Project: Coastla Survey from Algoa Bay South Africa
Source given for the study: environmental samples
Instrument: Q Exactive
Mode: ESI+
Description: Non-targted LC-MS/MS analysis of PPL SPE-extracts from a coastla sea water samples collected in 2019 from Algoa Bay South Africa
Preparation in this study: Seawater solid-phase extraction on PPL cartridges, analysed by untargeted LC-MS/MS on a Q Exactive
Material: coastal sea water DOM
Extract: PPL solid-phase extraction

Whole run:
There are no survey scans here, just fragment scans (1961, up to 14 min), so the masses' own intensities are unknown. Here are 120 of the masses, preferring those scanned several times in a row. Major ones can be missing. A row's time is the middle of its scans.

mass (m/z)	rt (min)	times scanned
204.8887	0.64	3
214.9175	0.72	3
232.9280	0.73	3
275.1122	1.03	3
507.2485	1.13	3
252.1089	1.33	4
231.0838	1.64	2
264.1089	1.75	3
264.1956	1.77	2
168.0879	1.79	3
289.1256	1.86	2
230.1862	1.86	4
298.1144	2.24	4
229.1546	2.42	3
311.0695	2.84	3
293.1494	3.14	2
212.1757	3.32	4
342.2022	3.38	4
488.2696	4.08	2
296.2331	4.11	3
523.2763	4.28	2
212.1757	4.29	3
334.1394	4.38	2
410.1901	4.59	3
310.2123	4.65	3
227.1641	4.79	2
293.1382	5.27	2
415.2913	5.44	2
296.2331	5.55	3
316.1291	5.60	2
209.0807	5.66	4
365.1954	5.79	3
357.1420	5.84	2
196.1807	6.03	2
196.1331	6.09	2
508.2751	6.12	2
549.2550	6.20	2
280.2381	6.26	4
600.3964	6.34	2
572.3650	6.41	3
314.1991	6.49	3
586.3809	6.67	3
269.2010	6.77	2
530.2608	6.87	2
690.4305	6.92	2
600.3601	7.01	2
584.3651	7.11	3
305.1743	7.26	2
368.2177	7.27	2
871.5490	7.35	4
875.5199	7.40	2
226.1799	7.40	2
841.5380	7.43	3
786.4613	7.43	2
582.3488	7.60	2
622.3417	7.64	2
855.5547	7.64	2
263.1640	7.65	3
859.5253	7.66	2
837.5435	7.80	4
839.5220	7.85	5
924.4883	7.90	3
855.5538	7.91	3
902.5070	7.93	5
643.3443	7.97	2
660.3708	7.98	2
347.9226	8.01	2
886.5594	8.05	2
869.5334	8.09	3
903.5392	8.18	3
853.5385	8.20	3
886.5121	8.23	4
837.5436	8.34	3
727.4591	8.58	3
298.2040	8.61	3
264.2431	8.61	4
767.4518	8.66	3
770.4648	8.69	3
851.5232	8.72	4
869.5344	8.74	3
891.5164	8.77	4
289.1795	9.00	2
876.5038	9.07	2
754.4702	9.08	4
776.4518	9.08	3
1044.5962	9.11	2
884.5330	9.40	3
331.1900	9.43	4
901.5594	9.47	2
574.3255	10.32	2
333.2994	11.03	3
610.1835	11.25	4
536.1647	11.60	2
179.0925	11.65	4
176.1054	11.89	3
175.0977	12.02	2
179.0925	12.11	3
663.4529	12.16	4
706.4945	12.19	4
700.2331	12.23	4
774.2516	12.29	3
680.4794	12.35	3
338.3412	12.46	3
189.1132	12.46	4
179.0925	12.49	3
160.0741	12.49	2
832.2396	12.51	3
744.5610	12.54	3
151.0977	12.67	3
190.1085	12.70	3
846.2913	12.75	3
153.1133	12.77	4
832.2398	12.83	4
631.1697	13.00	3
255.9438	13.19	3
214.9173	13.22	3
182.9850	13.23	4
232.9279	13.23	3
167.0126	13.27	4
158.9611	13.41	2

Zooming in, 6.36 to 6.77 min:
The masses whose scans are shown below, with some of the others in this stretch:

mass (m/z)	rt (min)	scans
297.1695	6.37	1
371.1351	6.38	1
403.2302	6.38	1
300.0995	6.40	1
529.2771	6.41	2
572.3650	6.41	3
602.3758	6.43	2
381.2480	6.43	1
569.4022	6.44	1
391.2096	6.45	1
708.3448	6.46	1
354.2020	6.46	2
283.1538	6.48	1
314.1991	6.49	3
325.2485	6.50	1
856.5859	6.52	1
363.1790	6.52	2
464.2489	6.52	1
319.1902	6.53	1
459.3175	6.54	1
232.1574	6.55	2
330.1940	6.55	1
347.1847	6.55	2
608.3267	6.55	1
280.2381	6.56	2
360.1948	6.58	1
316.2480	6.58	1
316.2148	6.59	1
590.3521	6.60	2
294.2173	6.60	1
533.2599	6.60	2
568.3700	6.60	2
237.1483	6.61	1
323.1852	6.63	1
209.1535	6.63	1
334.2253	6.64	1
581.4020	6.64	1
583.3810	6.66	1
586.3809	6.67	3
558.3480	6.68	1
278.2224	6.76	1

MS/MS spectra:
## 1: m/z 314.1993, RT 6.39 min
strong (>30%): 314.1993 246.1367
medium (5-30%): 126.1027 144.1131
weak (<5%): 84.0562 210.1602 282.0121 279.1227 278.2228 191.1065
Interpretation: Neutral losses: C5H8 to 246.1367. Small ions: 144.1131 C6H14N3O+, 126.1027 C6H12N3+, 84.0562 C3H6N3+. Candidate ion formulas, none certain: C16H29ClN3O+, score 0.09. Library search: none.

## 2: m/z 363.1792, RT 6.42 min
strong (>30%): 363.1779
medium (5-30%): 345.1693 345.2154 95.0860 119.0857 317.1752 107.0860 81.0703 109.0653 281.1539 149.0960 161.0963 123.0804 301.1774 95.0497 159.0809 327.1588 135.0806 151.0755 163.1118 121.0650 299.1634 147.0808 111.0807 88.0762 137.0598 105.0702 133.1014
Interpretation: Neutral losses: H2O to 345.1693, 2 H2O to 327.1588, CH2O2 to 317.1752, CH2O2 + H2O to 299.1634. Small ions: 163.1118 C11H15O+, 135.0806 C9H11O+, 133.1014 C10H13+, 123.0804 C8H11O+, 121.0650 C8H9O+, 119.0857 C9H11+, 111.0807 C7H11O+, 109.0653 C7H9O+, 107.0860 C8H11+, 105.0702 C8H9+, 95.0860 C7H11+, 95.0497 C6H7O+, 88.0762 C4H10NO+, 81.0703 C6H9+. No formula scored well. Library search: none.

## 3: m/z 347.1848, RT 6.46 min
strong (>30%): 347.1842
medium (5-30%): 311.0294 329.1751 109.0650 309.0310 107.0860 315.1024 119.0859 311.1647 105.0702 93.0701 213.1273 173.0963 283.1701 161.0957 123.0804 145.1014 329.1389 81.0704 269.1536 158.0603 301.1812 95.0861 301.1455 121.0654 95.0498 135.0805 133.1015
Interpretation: The ion is C20H27O5+.
Peak assignments:
  m/z 81.0704 C6H9+
  m/z 93.0701 C7H9+
  m/z 95.0498 C6H7O+
  m/z 95.0861 C7H11+
  m/z 105.0702 C8H9+
  m/z 107.0860 C8H11+
  m/z 109.0650 C7H9O+
  m/z 119.0859 C9H11+
  m/z 121.0654 C8H9O+
  m/z 123.0804 C8H11O+
  m/z 133.1015 C10H13+
  m/z 135.0805 C9H11O+
  m/z 145.1014 C11H13+
  m/z 161.0957 C11H13O+
  m/z 173.0963 C12H13O+
  m/z 213.1273 C15H17O+
  m/z 269.1536 C18H21O2+ (loss of C2H6O3)
  m/z 283.1701 C19H23O2+ (loss of CH2O2 + H2O)
  m/z 301.1812 C19H25O3+ (loss of CH2O2)
  m/z 311.1647 C20H23O3+ (loss of 2 H2O)
  m/z 329.1751 C20H25O4+ (loss of H2O)
  m/z 347.1842 C20H27O5+ (precursor)
Candidates for C20H26O5 [M+H]+, with the chance of each:
  CC1=C2CC3(C)OC(C)(C4CC(=O)C(C(C)C)(CC3=O)O4)C2CC1=O (6%)
  C=C1OC2C=C(C)C3=CC(=O)C(C)(CC4OC(O)(C(C)C)C1(C)C24)O3 (4%)
  something else (90%)

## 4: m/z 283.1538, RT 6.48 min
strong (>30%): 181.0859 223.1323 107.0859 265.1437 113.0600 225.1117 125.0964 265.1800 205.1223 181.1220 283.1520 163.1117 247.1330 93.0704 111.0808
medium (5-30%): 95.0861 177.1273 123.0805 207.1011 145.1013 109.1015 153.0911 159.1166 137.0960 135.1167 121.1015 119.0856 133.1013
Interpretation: Likely formula C15H22O5 ([M+H]+, ion C15H23O5+).
Peak assignments:
  m/z 93.0704 C7H9+
  m/z 95.0861 C7H11+
  m/z 107.0859 C8H11+
  m/z 109.1015 C8H13+
  m/z 111.0808 C7H11O+
  m/z 113.0600 C6H9O2+
  m/z 119.0856 C9H11+
  m/z 121.1015 C9H13+
  m/z 123.0805 C8H11O+
  m/z 125.0964 C8H13O+
  m/z 133.1013 C10H13+
  m/z 135.1167 C10H15+
  m/z 137.0960 C9H13O+
  m/z 145.1013 C11H13+
  m/z 153.0911 C9H13O2+
  m/z 159.1166 C12H15+
  m/z 163.1117 C11H15O+
  m/z 177.1273 C12H17O+
  m/z 181.0859 C10H13O3+
  m/z 181.1220 C11H17O2+
  m/z 205.1223 C13H17O2+ (loss of C2H6O3)
  m/z 207.1011 C12H15O3+ (loss of C3H8O2)
  m/z 225.1117 C12H17O4+ (loss of C3H6O)
  m/z 247.1330 C15H19O3+ (loss of 2 H2O)
  m/z 265.1437 C15H21O4+ (loss of H2O)
  m/z 283.1520 C15H23O5+ (precursor)

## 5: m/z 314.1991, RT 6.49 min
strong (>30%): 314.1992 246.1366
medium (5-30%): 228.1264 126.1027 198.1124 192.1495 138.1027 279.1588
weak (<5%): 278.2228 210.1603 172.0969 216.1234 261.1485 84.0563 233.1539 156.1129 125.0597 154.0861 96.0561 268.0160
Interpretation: Neutral losses: HCl to 278.2228, C5H8 to 246.1366. Small ions: 138.1027 C7H12N3+, 126.1027 C6H12N3+. Candidate ion formulas, none certain: C16H29ClN3O+, score 0.18. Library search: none.

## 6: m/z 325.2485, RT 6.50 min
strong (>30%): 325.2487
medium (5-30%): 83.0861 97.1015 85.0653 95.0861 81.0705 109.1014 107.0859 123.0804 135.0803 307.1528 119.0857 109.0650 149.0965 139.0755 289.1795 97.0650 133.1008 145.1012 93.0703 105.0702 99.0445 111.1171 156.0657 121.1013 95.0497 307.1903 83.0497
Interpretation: Best ion formula, uncertain: C18H33N2O3+.
Peak assignments:
  m/z 81.0705 C6H9+
  m/z 83.0497 C5H7O+
  m/z 83.0861 C6H11+
  m/z 85.0653 C5H9O+
  m/z 93.0703 C7H9+
  m/z 95.0497 C6H7O+
  m/z 95.0861 C7H11+
  m/z 97.0650 C6H9O+
  m/z 97.1015 C7H13+
  m/z 99.0445 C5H7O2+
  m/z 105.0702 C8H9+
  m/z 107.0859 C8H11+
  m/z 109.0650 C7H9O+
  m/z 109.1014 C8H13+
  m/z 111.1171 C8H15+
  m/z 119.0857 C9H11+
  m/z 121.1013 C9H13+
  m/z 123.0804 C8H11O+
  m/z 133.1008 C10H13+
  m/z 135.0803 C9H11O+
  m/z 139.0755 C8H11O2+
  m/z 145.1012 C11H13+
  m/z 149.0965 C10H13O+
  m/z 156.0657 C7H10NO3+
  m/z 325.2487 C18H33N2O3+ (precursor)

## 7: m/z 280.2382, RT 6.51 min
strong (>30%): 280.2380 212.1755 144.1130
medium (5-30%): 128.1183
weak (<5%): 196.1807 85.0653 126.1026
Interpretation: Likely formula C16H29N3O ([M+H]+, ion C16H30N3O+).
Peak assignments:
  m/z 85.0653 C5H9O+
  m/z 126.1026 C6H12N3+
  m/z 128.1183 C6H14N3+
  m/z 144.1130 C6H14N3O+
  m/z 196.1807 C11H22N3+ (loss of C5H8O)
  m/z 212.1755 C11H22N3O+ (loss of C5H8)
  m/z 280.2380 C16H30N3O+ (precursor)

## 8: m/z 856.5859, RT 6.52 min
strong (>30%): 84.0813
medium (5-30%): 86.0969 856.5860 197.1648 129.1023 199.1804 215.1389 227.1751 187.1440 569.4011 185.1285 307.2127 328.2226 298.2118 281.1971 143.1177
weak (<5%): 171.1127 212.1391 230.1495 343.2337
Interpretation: Small ions: 129.1023 C6H13N2O+, 86.0969 C5H12N+, 84.0813 C5H10N+. No formula scored well. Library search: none.

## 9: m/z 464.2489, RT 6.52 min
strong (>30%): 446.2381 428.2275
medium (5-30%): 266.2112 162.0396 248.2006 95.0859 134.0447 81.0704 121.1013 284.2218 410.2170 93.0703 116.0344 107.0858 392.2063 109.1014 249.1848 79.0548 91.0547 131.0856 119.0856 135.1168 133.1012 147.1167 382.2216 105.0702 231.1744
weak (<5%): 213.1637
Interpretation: Best ion formula, uncertain: C21H38NO10+.
Peak assignments:
  m/z 79.0548 C6H7+
  m/z 81.0704 C6H9+
  m/z 91.0547 C7H7+
  m/z 93.0703 C7H9+
  m/z 95.0859 C7H11+
  m/z 105.0702 C8H9+
  m/z 107.0858 C8H11+
  m/z 109.1014 C8H13+
  m/z 116.0344 C4H6NO3+
  m/z 119.0856 C9H11+
  m/z 121.1013 C9H13+
  m/z 131.0856 C10H11+
  m/z 133.1012 C10H13+
  m/z 134.0447 C4H8NO4+
  m/z 135.1168 C10H15+
  m/z 147.1167 C11H15+
  m/z 162.0396 C5H8NO5+
  m/z 213.1637 C16H21+
  m/z 231.1744 C16H23O+
  m/z 248.2006 C16H26NO+
  m/z 249.1848 C16H25O2+
  m/z 266.2112 C16H28NO2+
  m/z 284.2218 C16H30NO3+
  m/z 392.2063 C21H30NO6+
  m/z 410.2170 C21H32NO7+ (loss of 3 H2O)
  m/z 428.2275 C21H34NO8+ (loss of 2 H2O)
  m/z 446.2381 C21H36NO9+ (loss of H2O)

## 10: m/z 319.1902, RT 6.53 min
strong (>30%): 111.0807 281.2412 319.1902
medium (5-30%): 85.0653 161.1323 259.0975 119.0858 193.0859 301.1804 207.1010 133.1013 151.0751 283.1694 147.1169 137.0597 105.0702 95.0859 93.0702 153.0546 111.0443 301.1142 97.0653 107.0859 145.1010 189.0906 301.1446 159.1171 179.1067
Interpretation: Likely formula C19H26O4 ([M+H]+, ion C19H27O4+).
Peak assignments:
  m/z 85.0653 C5H9O+
  m/z 93.0702 C7H9+
  m/z 95.0859 C7H11+
  m/z 97.0653 C6H9O+
  m/z 105.0702 C8H9+
  m/z 107.0859 C8H11+
  m/z 111.0443 C6H7O2+
  m/z 111.0807 C7H11O+
  m/z 119.0858 C9H11+
  m/z 133.1013 C10H13+
  m/z 137.0597 C8H9O2+
  m/z 145.1010 C11H13+
  m/z 147.1169 C11H15+
  m/z 151.0751 C9H11O2+
  m/z 153.0546 C8H9O3+
  m/z 159.1171 C12H15+
  m/z 161.1323 C12H17+
  m/z 179.1067 C11H15O2+
  m/z 189.0906 C12H13O2+
  m/z 193.0859 C11H13O3+
  m/z 283.1694 C19H23O2+ (loss of 2 H2O)
  m/z 301.1804 C19H25O3+ (loss of H2O)
  m/z 319.1902 C19H27O4+ (precursor)

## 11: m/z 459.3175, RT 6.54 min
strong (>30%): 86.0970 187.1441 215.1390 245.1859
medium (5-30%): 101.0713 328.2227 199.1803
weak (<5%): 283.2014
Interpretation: Likely formula C22H42N4O6 ([M+H]+, ion C22H43N4O6+).
Peak assignments:
  m/z 86.0970 C5H12N+
  m/z 101.0713 C4H9N2O+
  m/z 187.1441 C9H19N2O2+
  m/z 199.1803 C11H23N2O+
  m/z 215.1390 C10H19N2O3+
  m/z 245.1859 C12H25N2O3+
  m/z 283.2014 C15H27N2O3+
  m/z 328.2227 C16H30N3O4+

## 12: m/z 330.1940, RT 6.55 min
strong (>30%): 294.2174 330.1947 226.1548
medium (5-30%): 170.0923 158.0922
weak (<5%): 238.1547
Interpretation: Neutral losses: HCl to 294.2174. Small ions: 170.0923 C7H12N3O2+, 158.0922 C6H12N3O2+. Candidate ion formulas, none certain: C16H29ClN3O2+, score 0.10. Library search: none.

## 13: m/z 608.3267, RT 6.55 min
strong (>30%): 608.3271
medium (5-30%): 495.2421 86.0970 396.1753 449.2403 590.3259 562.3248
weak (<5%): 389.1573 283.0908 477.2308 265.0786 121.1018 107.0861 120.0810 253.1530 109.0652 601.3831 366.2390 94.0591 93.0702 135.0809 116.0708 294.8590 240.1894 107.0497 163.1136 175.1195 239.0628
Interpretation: Small ions: 135.0809 C9H11O+, 121.1018 C9H13+, 120.0810 C8H10N+, 116.0708 C5H10NO2+, 109.0652 C7H9O+, 107.0861 C8H11+, 107.0497 C7H7O+, 93.0702 C7H9+, 86.0970 C5H12N+. No formula scored well. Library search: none.

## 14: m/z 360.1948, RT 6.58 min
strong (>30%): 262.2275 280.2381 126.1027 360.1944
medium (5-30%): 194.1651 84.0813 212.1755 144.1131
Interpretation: Best ion formula, uncertain: C16H30N3O4S+.
Peak assignments:
  m/z 84.0813 C5H10N+
  m/z 126.1027 C6H12N3+
  m/z 144.1131 C6H14N3O+
  m/z 194.1651 C11H20N3+
  m/z 212.1755 C11H22N3O+
  m/z 262.2275 C16H28N3+ (loss of H2O4S)
  m/z 280.2381 C16H30N3O+ (loss of SO3)
  m/z 360.1944 C16H30N3O4S+ (precursor)

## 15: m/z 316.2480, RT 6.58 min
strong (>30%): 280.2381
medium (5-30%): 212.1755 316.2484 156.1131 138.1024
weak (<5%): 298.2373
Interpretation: Best ion formula, uncertain: C17H34NO4+. Much of the strong signal is not assigned to this ion.

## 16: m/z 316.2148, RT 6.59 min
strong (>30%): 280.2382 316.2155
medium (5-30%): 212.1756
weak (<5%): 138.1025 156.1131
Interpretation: Neutral losses: HCl to 280.2382. Candidate ion formulas, none certain: C16H31ClN3O+, score 0.12. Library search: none.

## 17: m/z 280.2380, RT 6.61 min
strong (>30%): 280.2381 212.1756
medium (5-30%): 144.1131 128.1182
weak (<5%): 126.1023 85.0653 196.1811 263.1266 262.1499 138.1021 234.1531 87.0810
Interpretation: Likely formula C16H29N3O ([M+H]+, ion C16H30N3O+).
Peak assignments:
  m/z 85.0653 C5H9O+
  m/z 87.0810 C5H11O+
  m/z 126.1023 C6H12N3+
  m/z 128.1182 C6H14N3+
  m/z 138.1021 C7H12N3+
  m/z 144.1131 C6H14N3O+
  m/z 196.1811 C11H22N3+ (loss of C5H8O)
  m/z 212.1756 C11H22N3O+ (loss of C5H8)
  m/z 280.2381 C16H30N3O+ (precursor)

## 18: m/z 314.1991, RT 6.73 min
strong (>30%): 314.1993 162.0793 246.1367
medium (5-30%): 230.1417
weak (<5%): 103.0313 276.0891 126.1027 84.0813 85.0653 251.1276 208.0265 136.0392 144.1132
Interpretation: Neutral losses: C5H8 to 246.1367. Small ions: 126.1027 C6H12N3+, 85.0653 C5H9O+, 84.0813 C5H10N+. Candidate ion formulas, none certain: C16H29ClN3O+, score 0.19. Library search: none.

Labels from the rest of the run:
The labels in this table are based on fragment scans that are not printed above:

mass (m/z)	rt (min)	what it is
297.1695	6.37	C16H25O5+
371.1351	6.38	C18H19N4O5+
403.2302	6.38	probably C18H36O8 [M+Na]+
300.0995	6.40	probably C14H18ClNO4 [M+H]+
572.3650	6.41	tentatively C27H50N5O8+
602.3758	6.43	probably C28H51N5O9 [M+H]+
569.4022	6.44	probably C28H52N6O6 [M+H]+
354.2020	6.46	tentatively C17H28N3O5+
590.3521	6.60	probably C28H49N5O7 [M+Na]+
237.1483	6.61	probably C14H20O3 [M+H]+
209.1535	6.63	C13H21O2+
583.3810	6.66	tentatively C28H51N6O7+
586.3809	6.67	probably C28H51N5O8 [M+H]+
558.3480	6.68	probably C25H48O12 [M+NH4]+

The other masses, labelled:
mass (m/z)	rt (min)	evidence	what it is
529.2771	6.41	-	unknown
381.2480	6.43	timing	probably [M+H]+ of the molecule that gives 403.2302 (C18H36O8)
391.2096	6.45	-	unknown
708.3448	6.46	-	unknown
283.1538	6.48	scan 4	probably C15H22O5 [M+H]+
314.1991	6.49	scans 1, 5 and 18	unknown
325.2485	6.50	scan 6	tentatively C18H33N2O3+
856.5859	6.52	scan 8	unknown
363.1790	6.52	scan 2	unknown
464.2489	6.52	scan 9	tentatively C21H38NO10+
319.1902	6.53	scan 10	probably C19H26O4 [M+H]+
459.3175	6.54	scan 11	probably C22H42N4O6 [M+H]+
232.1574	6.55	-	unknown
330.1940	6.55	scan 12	unknown
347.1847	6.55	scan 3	C20H27O5+
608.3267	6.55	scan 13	unknown
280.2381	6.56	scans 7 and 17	probably C16H29N3O [M+H]+
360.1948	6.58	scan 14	tentatively C16H30N3O4S+
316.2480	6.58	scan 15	tentatively C17H34NO4+ (the spectrum may be mixed)
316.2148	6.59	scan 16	unknown
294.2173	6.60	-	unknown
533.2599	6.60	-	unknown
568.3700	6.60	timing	probably [M+H-H2O]+ of the molecule that gives 586.3809 (C28H51N5O8)
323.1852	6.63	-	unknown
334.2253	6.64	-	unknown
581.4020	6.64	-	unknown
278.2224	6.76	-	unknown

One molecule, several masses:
- At 6.38 min, 2 masses probably come from one molecule, C18H36O8: 403.2302 [M+Na]+ and 381.2480 [M+H]+.
- At 6.67 min, 2 masses probably come from one molecule, C28H51N5O8: 586.3809 [M+H]+ and 568.3700 [M+H-H2O]+.